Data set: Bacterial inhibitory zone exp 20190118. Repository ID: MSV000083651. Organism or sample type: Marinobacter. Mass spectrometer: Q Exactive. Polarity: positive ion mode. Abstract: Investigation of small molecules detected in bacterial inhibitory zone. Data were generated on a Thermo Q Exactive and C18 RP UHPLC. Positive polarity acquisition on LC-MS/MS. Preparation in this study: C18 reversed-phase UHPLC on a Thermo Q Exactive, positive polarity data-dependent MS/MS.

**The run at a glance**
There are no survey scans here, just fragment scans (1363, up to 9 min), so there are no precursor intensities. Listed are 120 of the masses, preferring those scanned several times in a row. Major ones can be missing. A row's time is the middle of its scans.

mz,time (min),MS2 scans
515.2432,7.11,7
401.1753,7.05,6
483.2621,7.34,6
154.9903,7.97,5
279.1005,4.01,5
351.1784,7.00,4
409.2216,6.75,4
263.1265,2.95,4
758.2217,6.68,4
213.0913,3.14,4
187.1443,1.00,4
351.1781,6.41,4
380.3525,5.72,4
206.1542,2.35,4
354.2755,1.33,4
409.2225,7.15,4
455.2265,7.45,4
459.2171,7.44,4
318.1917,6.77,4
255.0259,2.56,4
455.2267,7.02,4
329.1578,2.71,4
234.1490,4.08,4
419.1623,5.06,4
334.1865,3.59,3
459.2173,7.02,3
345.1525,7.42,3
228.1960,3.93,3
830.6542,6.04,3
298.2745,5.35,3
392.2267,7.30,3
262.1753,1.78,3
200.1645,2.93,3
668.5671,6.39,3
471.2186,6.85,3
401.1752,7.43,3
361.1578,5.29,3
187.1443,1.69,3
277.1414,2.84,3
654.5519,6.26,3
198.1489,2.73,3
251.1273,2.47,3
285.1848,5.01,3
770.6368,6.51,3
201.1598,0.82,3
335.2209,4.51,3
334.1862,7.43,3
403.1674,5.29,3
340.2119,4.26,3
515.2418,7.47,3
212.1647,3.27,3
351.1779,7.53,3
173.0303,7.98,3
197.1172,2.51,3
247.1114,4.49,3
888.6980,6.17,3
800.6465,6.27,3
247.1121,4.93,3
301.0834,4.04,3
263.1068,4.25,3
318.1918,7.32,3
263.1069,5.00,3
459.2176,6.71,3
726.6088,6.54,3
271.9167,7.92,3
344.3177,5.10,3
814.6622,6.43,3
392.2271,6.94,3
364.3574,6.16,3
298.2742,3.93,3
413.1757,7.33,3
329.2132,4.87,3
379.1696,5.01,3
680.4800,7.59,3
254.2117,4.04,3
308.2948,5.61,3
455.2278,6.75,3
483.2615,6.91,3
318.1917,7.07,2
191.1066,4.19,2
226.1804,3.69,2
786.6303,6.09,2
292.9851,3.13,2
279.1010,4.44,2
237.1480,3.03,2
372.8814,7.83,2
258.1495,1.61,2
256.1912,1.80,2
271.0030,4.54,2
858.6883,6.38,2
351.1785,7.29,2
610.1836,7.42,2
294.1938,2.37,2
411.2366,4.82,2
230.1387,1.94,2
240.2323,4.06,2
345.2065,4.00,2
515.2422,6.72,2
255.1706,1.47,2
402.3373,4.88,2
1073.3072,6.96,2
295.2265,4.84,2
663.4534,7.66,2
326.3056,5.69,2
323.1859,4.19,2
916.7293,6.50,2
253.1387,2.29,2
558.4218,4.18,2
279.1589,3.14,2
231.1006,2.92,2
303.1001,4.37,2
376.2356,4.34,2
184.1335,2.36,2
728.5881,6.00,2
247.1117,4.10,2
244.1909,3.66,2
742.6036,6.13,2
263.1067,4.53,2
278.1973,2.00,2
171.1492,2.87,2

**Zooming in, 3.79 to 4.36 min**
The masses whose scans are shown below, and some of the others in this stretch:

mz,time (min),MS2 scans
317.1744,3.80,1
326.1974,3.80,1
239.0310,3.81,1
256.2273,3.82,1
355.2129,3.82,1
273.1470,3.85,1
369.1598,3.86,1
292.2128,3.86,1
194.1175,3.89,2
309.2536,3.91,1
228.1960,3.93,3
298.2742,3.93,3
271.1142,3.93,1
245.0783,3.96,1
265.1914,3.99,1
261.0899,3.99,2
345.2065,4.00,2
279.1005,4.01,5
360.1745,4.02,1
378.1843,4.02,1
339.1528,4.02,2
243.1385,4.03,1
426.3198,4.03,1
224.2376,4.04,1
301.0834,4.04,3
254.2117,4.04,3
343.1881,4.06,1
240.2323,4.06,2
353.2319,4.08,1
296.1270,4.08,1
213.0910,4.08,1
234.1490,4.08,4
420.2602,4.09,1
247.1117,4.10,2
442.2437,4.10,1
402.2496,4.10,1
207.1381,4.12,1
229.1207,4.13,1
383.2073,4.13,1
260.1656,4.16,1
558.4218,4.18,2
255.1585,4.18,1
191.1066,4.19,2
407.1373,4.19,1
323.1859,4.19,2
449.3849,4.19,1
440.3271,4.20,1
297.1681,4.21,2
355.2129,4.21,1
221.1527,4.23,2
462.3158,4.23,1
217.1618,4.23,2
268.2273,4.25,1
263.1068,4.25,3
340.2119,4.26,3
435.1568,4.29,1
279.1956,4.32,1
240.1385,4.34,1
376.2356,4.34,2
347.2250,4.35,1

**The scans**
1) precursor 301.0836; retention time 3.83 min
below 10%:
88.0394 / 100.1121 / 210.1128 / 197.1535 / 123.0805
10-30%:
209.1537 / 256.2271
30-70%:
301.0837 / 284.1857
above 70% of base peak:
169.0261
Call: Likely formula C18H14O3 ([M+Na]+, ion C18H14NaO3+). Another ion of the same compound would help confirm this. Estimated probability 0.83.
Assigned peaks: 301.0837: C18H14NaO3+ precursor; 169.0261: C9H6NaO2+

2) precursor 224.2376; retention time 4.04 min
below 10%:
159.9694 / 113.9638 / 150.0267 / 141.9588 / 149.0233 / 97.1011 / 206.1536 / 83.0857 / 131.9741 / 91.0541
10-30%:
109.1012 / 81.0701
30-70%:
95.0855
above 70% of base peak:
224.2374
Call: The ion is C15H30N+. Estimated probability 1.00.
Assigned peaks: 224.2374: C15H30N+ precursor; 109.1012: C8H13+; 97.1011: C7H13+; 95.0855: C7H11+; 83.0857: C6H11+; 81.0701: C6H9+

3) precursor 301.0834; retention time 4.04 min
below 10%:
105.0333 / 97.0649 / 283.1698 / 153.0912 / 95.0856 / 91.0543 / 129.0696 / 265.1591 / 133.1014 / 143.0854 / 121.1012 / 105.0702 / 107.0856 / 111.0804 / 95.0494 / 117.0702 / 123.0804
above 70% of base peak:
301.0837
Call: The ion is C18H14NaO3+. Another ion of the same compound would help confirm this.

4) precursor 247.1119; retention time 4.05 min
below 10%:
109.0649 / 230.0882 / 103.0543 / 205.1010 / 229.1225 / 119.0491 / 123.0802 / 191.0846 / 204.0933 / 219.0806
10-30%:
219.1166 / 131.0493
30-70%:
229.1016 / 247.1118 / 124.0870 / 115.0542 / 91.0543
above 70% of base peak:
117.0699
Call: Likely formula C18H14O ([M+H]+, ion C18H15O+). Estimated probability 0.84.
Assigned peaks: 247.1118: C18H15O+ precursor; 229.1016: C18H13+ loss of H2O; 219.1166: C17H15+ loss of CO; 219.0806: C16H11O+ loss of C2H4; 205.1010: C16H13+ loss of C2H2O; 191.0846: C15H11+ loss of C3H4O; 131.0493: C9H7O+; 119.0491: C8H7O+; 117.0699: C9H9+; 115.0542: C9H7+; 109.0649: C7H9O+; 103.0543: C8H7+; 91.0543: C7H7+

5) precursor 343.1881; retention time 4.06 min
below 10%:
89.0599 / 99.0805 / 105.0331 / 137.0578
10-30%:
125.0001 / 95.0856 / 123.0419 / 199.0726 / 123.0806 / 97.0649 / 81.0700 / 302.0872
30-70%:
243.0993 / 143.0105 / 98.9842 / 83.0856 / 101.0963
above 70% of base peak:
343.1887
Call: Tentatively bis(2-butoxyethyl) 2-hydroxyethyl phosphate, CCCCOCCOP(=O)(OCCO)OCCOCCCC or a related isomer (C14H31O7P, [M+H]+). This scan alone may not settle the call. Estimated probability 0.50.
Candidates for C14H31O7P [M+H]+, with the chance of each: bis(2-butoxyethyl) 2-hydroxyethyl phosphate, CCCCOCCOP(=O)(OCCO)OCCOCCCC, p=0.16; not listed, p=0.84
Assigned peaks: 343.1887: C14H32O7P+ precursor; 243.0993: C8H20O6P+; 199.0726: C6H16O5P+; 143.0105: C2H8O5P+; 125.0001: C2H6O4P+; 123.0806: C8H11O+; 105.0331: C7H5O+; 101.0963: C6H13O+; 99.0805: C6H11O+; 98.9842: H4O4P+; 97.0649: C6H9O+; 95.0856: C7H11+; 89.0599: C4H9O2+; 83.0856: C6H11+; 81.0700: C6H9+

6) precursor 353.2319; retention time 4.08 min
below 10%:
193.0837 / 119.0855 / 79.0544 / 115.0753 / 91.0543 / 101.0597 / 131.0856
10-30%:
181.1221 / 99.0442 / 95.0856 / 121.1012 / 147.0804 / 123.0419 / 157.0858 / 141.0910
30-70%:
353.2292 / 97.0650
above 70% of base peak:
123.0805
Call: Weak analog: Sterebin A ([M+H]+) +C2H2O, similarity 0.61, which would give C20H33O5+. Tentative formulas, best first: C20H33O5+ 0.59. If C20H33O5+: assigned product ions: 181.1221 C11H17O2+, 157.0858 C8H13O3+, 147.0804 C10H11O+, 141.0910 C8H13O2+, 131.0856 C10H11+, 123.0805 C8H11O+, 121.1012 C9H13+, 119.0855 C9H11+, 115.0753 C6H11O2+, 101.0597 C5H9O2+, 99.0442 C5H7O2+, 97.0650 C6H9O+, 95.0856 C7H11+, 91.0543 C7H7+, 79.0544 C6H7+.

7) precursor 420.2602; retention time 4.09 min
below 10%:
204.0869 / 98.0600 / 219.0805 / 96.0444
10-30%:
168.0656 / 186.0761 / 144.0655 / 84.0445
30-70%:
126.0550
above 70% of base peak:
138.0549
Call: Likely formula C20H37NO8 ([M+H]+, ion C20H38NO8+). Estimated probability 0.73.
Candidates for C20H37NO8 [M+H]+, with the chance of each: CC(=O)N(C(=O)CCCCCCCCCCCO)C1C(O)OC(CO)C(O)C1O (in silico), p=0.12; CC(=O)NC1C(OCCCCCCCCCCCC(=O)O)OC(CO)C(O)C1O (in silico), p=0.03; not listed, p=0.85
Assigned peaks: 219.0805: C16H11O+; 204.0869: C8H14NO5+; 186.0761: C8H12NO4+; 168.0656: C8H10NO3+; 144.0655: C6H10NO3+; 138.0549: C7H8NO2+; 126.0550: C6H8NO2+; 98.0600: C5H8NO+; 96.0444: C5H6NO+; 84.0445: C4H6NO+

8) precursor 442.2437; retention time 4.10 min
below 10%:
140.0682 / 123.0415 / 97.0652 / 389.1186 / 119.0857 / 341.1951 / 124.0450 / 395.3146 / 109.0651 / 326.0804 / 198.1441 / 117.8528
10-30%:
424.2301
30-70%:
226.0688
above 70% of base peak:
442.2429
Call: Appears at about the same time as scan 7, and the two masses fit one molecule, C20H37NO8, as [M+H]+ there and [M+Na]+ here. That would make the ion C20H37NNaO8+.
Assigned peaks: 442.2429: C20H37NNaO8+ precursor; 424.2301: C20H35NNaO7+ loss of H2O; 226.0688: C8H13NNaO5+; 140.0682: C5H11NNaO2+; 123.0415: C5H8NaO2+; 119.0857: C9H11+; 109.0651: C7H9O+; 97.0652: C6H9O+

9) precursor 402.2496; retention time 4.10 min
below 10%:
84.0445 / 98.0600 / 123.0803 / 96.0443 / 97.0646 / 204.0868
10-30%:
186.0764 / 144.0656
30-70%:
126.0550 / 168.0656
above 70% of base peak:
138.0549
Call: Elutes with scan 7, and together they fit one molecule, C20H37NO8, as [M+H]+ there and [M+H-H2O]+ here. That would make the ion C20H36NO7+.
Assigned peaks: 204.0868: C8H14NO5+; 186.0764: C8H12NO4+; 168.0656: C8H10NO3+; 144.0656: C6H10NO3+; 138.0549: C7H8NO2+; 126.0550: C6H8NO2+; 123.0803: C8H11O+; 98.0600: C5H8NO+; 97.0646: C6H9O+; 96.0443: C5H6NO+; 84.0445: C4H6NO+

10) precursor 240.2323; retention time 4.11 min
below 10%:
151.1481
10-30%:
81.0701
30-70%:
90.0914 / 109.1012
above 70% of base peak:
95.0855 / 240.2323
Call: The ion is C15H30NO+. Estimated probability 1.00.
Assigned peaks: 240.2323: C15H30NO+ precursor; 151.1481: C11H19+ loss of C4H11NO; 109.1012: C8H13+; 95.0855: C7H11+; 90.0914: C4H12NO+; 81.0701: C6H9+

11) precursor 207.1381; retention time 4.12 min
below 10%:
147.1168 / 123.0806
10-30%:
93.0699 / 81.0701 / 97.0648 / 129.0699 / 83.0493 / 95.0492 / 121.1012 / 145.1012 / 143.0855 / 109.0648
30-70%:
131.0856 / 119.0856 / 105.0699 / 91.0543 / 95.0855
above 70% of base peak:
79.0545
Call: The ion is C13H19O2+. Estimated probability 1.00.
Assigned peaks: 147.1168: C11H15+ loss of C2H4O2; 145.1012: C11H13+ loss of C2H6O2; 143.0855: C11H11+; 131.0856: C10H11+ loss of C3H8O2; 129.0699: C10H9+; 123.0806: C8H11O+ loss of C5H8O; 121.1012: C9H13+ loss of C4H6O2; 119.0856: C9H11+ loss of C4H8O2; 109.0648: C7H9O+ loss of C6H10O; 105.0699: C8H9+; 97.0648: C6H9O+; 95.0855: C7H11+; 95.0492: C6H7O+; 93.0699: C7H9+; 91.0543: C7H7+; 83.0493: C5H7O+; 81.0701: C6H9+; 79.0545: C6H7+

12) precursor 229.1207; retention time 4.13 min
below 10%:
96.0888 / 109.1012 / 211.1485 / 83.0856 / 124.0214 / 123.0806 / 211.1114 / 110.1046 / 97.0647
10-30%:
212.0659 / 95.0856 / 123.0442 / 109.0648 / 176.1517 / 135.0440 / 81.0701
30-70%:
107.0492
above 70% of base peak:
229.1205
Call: The ion is C13H18NaO2+. Another ion of the same compound would help confirm this. Estimated probability 0.98.
Assigned peaks: 229.1205: C13H18NaO2+ precursor; 135.0440: C8H7O2+ loss of C5H11Na; 123.0806: C8H11O+; 123.0442: C7H7O2+; 109.1012: C8H13+; 109.0648: C7H9O+; 107.0492: C7H7O+; 97.0647: C6H9O+; 95.0856: C7H11+; 83.0856: C6H11+; 81.0701: C6H9+

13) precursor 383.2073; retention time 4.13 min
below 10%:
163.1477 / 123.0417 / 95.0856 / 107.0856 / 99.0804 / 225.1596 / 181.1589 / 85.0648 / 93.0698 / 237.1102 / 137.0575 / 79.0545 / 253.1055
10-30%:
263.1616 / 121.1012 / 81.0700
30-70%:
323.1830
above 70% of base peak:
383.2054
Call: By mass alone: 163.1477 C12H19+, 121.1012 C9H13+, 107.0856 C8H11+, 95.0856 C7H11+, 93.0698 C7H9+, 81.0700 C6H9+, 79.0545 C6H7+.

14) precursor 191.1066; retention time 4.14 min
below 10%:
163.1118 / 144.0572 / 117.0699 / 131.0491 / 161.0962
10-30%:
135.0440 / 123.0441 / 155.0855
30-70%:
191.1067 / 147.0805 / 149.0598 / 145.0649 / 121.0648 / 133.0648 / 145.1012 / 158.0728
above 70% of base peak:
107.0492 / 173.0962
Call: The ion is C12H15O2+. Estimated probability 1.00.
Assigned peaks: 191.1067: C12H15O2+ precursor; 173.0962: C12H13O+ loss of H2O; 163.1118: C11H15O+ loss of CO; 161.0962: C11H13O+ loss of CH2O; 158.0728: C11H10O+•; 155.0855: C12H11+ loss of 2 H2O; 149.0598: C9H9O2+ loss of C3H6; 147.0805: C10H11O+ loss of C2H4O; 145.1012: C11H13+ loss of CH2O2; 145.0649: C10H9O+ loss of C2H6O; 135.0440: C8H7O2+ loss of C4H8; 133.0648: C9H9O+ loss of C3H6O; 131.0491: C9H7O+ loss of C3H8O; 123.0441: C7H7O2+ loss of C5H8; 121.0648: C8H9O+ loss of C4H6O; 117.0699: C9H9+ loss of C3H6O2; 107.0492: C7H7O+ loss of C5H8O

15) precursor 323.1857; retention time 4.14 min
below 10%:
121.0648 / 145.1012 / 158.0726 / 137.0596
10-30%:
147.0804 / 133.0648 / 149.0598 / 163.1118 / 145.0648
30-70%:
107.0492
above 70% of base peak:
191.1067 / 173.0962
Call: Likely formula C18H26O5 ([M+H]+, ion C18H27O5+). Estimated probability 0.78.
Assigned peaks: 191.1067: C12H15O2+; 173.0962: C12H13O+; 163.1118: C11H15O+; 149.0598: C9H9O2+; 147.0804: C10H11O+; 145.1012: C11H13+; 145.0648: C10H9O+; 137.0596: C8H9O2+; 133.0648: C9H9O+; 121.0648: C8H9O+; 107.0492: C7H7O+

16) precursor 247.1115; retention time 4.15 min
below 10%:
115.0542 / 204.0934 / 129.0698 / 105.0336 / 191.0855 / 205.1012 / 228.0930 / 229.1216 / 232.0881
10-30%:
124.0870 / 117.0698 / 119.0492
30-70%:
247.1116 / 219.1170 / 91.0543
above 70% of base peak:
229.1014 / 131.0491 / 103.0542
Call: The ion is C18H15O+. Estimated probability 1.00.
Assigned peaks: 247.1116: C18H15O+ precursor; 229.1014: C18H13+ loss of H2O; 219.1170: C17H15+ loss of CO; 205.1012: C16H13+ loss of C2H2O; 191.0855: C15H11+ loss of C3H4O; 131.0491: C9H7O+; 129.0698: C10H9+; 119.0492: C8H7O+; 117.0698: C9H9+; 115.0542: C9H7+; 105.0336: C7H5O+; 103.0542: C8H7+; 91.0543: C7H7+

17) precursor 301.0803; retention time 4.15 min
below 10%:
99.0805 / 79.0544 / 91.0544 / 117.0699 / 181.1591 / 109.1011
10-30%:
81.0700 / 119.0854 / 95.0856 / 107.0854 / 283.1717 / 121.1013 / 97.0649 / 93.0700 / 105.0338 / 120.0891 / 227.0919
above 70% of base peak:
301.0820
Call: By mass alone: 121.1013 C9H13+, 119.0854 C9H11+, 117.0699 C9H9+, 107.0854 C8H11+, 95.0856 C7H11+, 93.0700 C7H9+, 91.0544 C7H7+, 81.0700 C6H9+, 79.0544 C6H7+. Often a marker: 91.0544 (benzyl or tropylium); isomers are possible.

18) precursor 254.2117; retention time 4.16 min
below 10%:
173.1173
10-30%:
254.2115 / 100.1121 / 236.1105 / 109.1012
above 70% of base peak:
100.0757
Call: The ion is C15H28NO2+. Estimated probability 0.98.
Assigned peaks: 254.2115: C15H28NO2+ precursor; 109.1012: C8H13+; 100.1121: C6H14N+; 100.0757: C5H10NO+

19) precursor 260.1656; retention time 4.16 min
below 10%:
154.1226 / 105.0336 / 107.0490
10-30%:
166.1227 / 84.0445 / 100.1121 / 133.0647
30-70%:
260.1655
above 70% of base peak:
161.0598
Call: Ion formula probably C16H22NO2+. Estimated probability 0.63.
Assigned peaks: 260.1655: C16H22NO2+ precursor; 166.1227: C10H16NO+ loss of C6H6O; 161.0598: C10H9O2+ loss of C6H13N; 154.1226: C9H16NO+; 133.0647: C9H9O+; 107.0490: C7H7O+; 105.0336: C7H5O+; 100.1121: C6H14N+; 84.0445: C4H6NO+

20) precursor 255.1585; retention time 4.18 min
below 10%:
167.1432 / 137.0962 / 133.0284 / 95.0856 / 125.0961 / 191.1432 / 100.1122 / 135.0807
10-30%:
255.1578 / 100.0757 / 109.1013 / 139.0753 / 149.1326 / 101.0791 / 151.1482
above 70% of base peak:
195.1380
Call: Likely formula C14H22O4 ([M+H]+, ion C14H23O4+). Estimated probability 0.89.
Assigned peaks: 255.1578: C14H23O4+ precursor; 195.1380: C12H19O2+ loss of C2H4O2; 191.1432: C13H19O+ loss of CH2O2 + H2O; 167.1432: C11H19O+ loss of C3H4O3; 151.1482: C11H19+; 149.1326: C11H17+; 139.0753: C8H11O2+; 137.0962: C9H13O+; 135.0807: C9H11O+; 133.0284: C8H5O2+; 125.0961: C8H13O+; 109.1013: C8H13+; 95.0856: C7H11+

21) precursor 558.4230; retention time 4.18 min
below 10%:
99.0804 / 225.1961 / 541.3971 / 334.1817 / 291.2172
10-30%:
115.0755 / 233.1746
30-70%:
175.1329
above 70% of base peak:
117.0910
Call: [M+NH4]+ of C27H56O10; best candidate, uncertain: PPG (9), CC(O)COC(C)COC(C)COC(C)COC(C)COC(C)COC(C)COC(C)COC(C)CO. Estimated probability 0.66.
Candidates for C27H56O10 [M+NH4]+, with the chance of each: PPG (9), CC(O)COC(C)COC(C)COC(C)COC(C)COC(C)COC(C)COC(C)COC(C)CO, p=0.66; not listed, p=0.34
Assigned peaks: 541.3971: C27H57O10+ loss of NH3; 291.2172: C15H31O5+; 233.1746: C12H25O4+; 175.1329: C9H19O3+; 117.0910: C6H13O2+; 115.0755: C6H11O2+; 99.0804: C6H11O+

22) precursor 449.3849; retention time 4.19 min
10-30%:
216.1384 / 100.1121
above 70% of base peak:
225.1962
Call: Possibly a dimer of the ion at 225.1962. Tentative formulas, best first: C26H49N4O2+ 0.32. By mass alone: 100.1121 C6H14N+.

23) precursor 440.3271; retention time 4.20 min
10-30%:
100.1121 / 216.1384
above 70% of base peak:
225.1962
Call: Ion formula probably C27H42N3O2+. Estimated probability 0.54.
Assigned peaks: 225.1962: C13H25N2O+; 216.1384: C14H18NO+; 100.1121: C6H14N+

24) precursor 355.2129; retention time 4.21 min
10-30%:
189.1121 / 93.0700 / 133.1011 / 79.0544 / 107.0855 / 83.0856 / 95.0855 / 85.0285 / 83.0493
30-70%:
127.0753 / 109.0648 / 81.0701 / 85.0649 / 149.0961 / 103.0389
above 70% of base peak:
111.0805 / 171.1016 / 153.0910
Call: Likely formula C19H30O6 ([M+H]+, ion C19H31O6+). Estimated probability 0.94.
Assigned peaks: 189.1121: C9H17O4+; 171.1016: C9H15O3+; 153.0910: C9H13O2+; 149.0961: C10H13O+; 133.1011: C10H13+; 127.0753: C7H11O2+; 111.0805: C7H11O+; 109.0648: C7H9O+; 107.0855: C8H11+; 103.0389: C4H7O3+; 95.0855: C7H11+; 93.0700: C7H9+; 85.0649: C5H9O+; 85.0285: C4H5O2+; 83.0856: C6H11+; 83.0493: C5H7O+; 81.0701: C6H9+; 79.0544: C6H7+

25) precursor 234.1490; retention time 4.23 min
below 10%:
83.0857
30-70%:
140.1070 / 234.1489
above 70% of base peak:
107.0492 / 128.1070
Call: The ion is C14H20NO2+. Estimated probability 0.99.
Assigned peaks: 234.1489: C14H20NO2+ precursor; 140.1070: C8H14NO+ loss of C6H6O; 128.1070: C7H14NO+; 107.0492: C7H7O+; 83.0857: C6H11+

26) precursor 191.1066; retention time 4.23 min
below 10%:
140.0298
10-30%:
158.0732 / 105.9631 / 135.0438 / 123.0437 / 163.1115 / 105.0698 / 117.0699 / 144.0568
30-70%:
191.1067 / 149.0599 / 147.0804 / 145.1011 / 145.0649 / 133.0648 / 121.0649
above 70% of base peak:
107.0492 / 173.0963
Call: The ion is C12H15O2+. Estimated probability 1.00.
Assigned peaks: 191.1067: C12H15O2+ precursor; 173.0963: C12H13O+ loss of H2O; 163.1115: C11H15O+ loss of CO; 158.0732: C11H10O+•; 149.0599: C9H9O2+ loss of C3H6; 147.0804: C10H11O+ loss of C2H4O; 145.1011: C11H13+ loss of CH2O2; 145.0649: C10H9O+ loss of C2H6O; 144.0568: C10H8O+•; 135.0438: C8H7O2+ loss of C4H8; 133.0648: C9H9O+ loss of C3H6O; 123.0437: C7H7O2+ loss of C5H8; 121.0649: C8H9O+ loss of C4H6O; 117.0699: C9H9+ loss of C3H6O2; 107.0492: C7H7O+ loss of C5H8O; 105.0698: C8H9+ loss of C4H6O2

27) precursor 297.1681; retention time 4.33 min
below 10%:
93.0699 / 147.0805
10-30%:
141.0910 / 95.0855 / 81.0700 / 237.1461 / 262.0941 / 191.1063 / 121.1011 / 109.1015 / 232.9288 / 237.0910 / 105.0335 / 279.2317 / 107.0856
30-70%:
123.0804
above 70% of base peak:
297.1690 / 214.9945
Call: Ion formula probably C16H25O5+. The call may need more than this one scan. Estimated probability 0.59.
Assigned peaks: 297.1690: C16H25O5+ precursor; 191.1063: C12H15O2+; 147.0805: C10H11O+; 141.0910: C8H13O2+; 123.0804: C8H11O+; 121.1011: C9H13+; 109.1015: C8H13+; 107.0856: C8H11+; 105.0335: C7H5O+; 95.0855: C7H11+; 93.0699: C7H9+; 81.0700: C6H9+

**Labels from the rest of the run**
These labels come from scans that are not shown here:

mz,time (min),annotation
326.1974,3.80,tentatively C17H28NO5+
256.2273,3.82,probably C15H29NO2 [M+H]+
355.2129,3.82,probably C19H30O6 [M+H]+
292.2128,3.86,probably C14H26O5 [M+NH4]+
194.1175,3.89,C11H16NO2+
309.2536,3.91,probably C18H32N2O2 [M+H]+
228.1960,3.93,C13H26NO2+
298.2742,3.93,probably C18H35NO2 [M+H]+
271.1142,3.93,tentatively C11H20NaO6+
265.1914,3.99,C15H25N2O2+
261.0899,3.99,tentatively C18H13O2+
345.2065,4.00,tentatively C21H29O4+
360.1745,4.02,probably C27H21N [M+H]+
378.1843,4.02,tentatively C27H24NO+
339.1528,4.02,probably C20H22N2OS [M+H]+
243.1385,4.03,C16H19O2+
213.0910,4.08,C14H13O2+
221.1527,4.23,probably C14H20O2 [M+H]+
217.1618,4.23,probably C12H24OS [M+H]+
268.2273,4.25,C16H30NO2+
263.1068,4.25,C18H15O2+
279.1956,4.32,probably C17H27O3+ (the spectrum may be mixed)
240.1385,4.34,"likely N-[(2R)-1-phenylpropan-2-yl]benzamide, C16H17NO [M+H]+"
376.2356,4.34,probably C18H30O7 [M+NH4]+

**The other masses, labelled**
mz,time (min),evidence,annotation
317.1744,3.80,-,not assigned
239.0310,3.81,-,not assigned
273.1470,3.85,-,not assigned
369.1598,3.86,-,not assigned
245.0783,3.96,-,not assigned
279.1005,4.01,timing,probably [M+H]+ of the molecule that gives 301.0834 (C18H14O3)
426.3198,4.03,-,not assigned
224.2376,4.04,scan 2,C15H30N+
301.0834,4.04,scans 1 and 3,probably C18H14O3 [M+Na]+
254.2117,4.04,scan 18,C15H28NO2+
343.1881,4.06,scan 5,"tentatively bis(2-butoxyethyl) 2-hydroxyethyl phosphate or an isomer, C14H31O7P [M+H]+, usually a lab contaminant"
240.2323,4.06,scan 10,C15H30NO+
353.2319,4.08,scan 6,not assigned
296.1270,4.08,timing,probably [M+NH4]+ of the molecule that gives 301.0834 (C18H14O3)
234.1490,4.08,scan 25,C14H20NO2+
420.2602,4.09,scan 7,probably C20H37NO8 [M+H]+
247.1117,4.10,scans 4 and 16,probably C18H14O [M+H]+
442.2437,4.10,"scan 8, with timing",probably [M+Na]+ of the molecule that gives 420.2602 (C20H37NO8)
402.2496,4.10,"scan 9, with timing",probably [M+H-H2O]+ of the molecule that gives 420.2602 (C20H37NO8)
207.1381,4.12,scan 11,C13H19O2+
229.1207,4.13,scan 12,probably C13H18NaO2+
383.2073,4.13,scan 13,not assigned
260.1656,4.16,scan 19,tentatively C16H22NO2+
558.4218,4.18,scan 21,"tentatively PPG (9), C27H56O10 [M+NH4]+, usually a lab contaminant"
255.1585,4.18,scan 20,probably C14H22O4 [M+H]+
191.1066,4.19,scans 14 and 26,C12H15O2+
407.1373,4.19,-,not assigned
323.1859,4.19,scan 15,probably C18H26O5 [M+H]+
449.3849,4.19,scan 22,not assigned
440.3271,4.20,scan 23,tentatively C27H42N3O2+
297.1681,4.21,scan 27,tentatively C16H25O5+
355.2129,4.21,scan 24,probably C19H30O6 [M+H]+
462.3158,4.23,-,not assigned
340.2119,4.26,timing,probably [M+NH4]+ of the molecule that gives 323.1859 (C18H26O5)
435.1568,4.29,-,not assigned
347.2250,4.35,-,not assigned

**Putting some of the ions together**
- At 4.04 min, 3 masses probably come from one molecule, C18H14O3: 301.0834 [M+Na]+, 279.1005 [M+H]+ and 296.1270 [M+NH4]+.
- At 4.09 min, 3 masses probably come from one molecule, C20H37NO8: 420.2602 [M+H]+, 442.2437 [M+Na]+ and 402.2496 [M+H-H2O]+.
- At 4.19 min, 2 masses probably come from one molecule, C18H26O5: 323.1859 [M+H]+ and 340.2119 [M+NH4]+.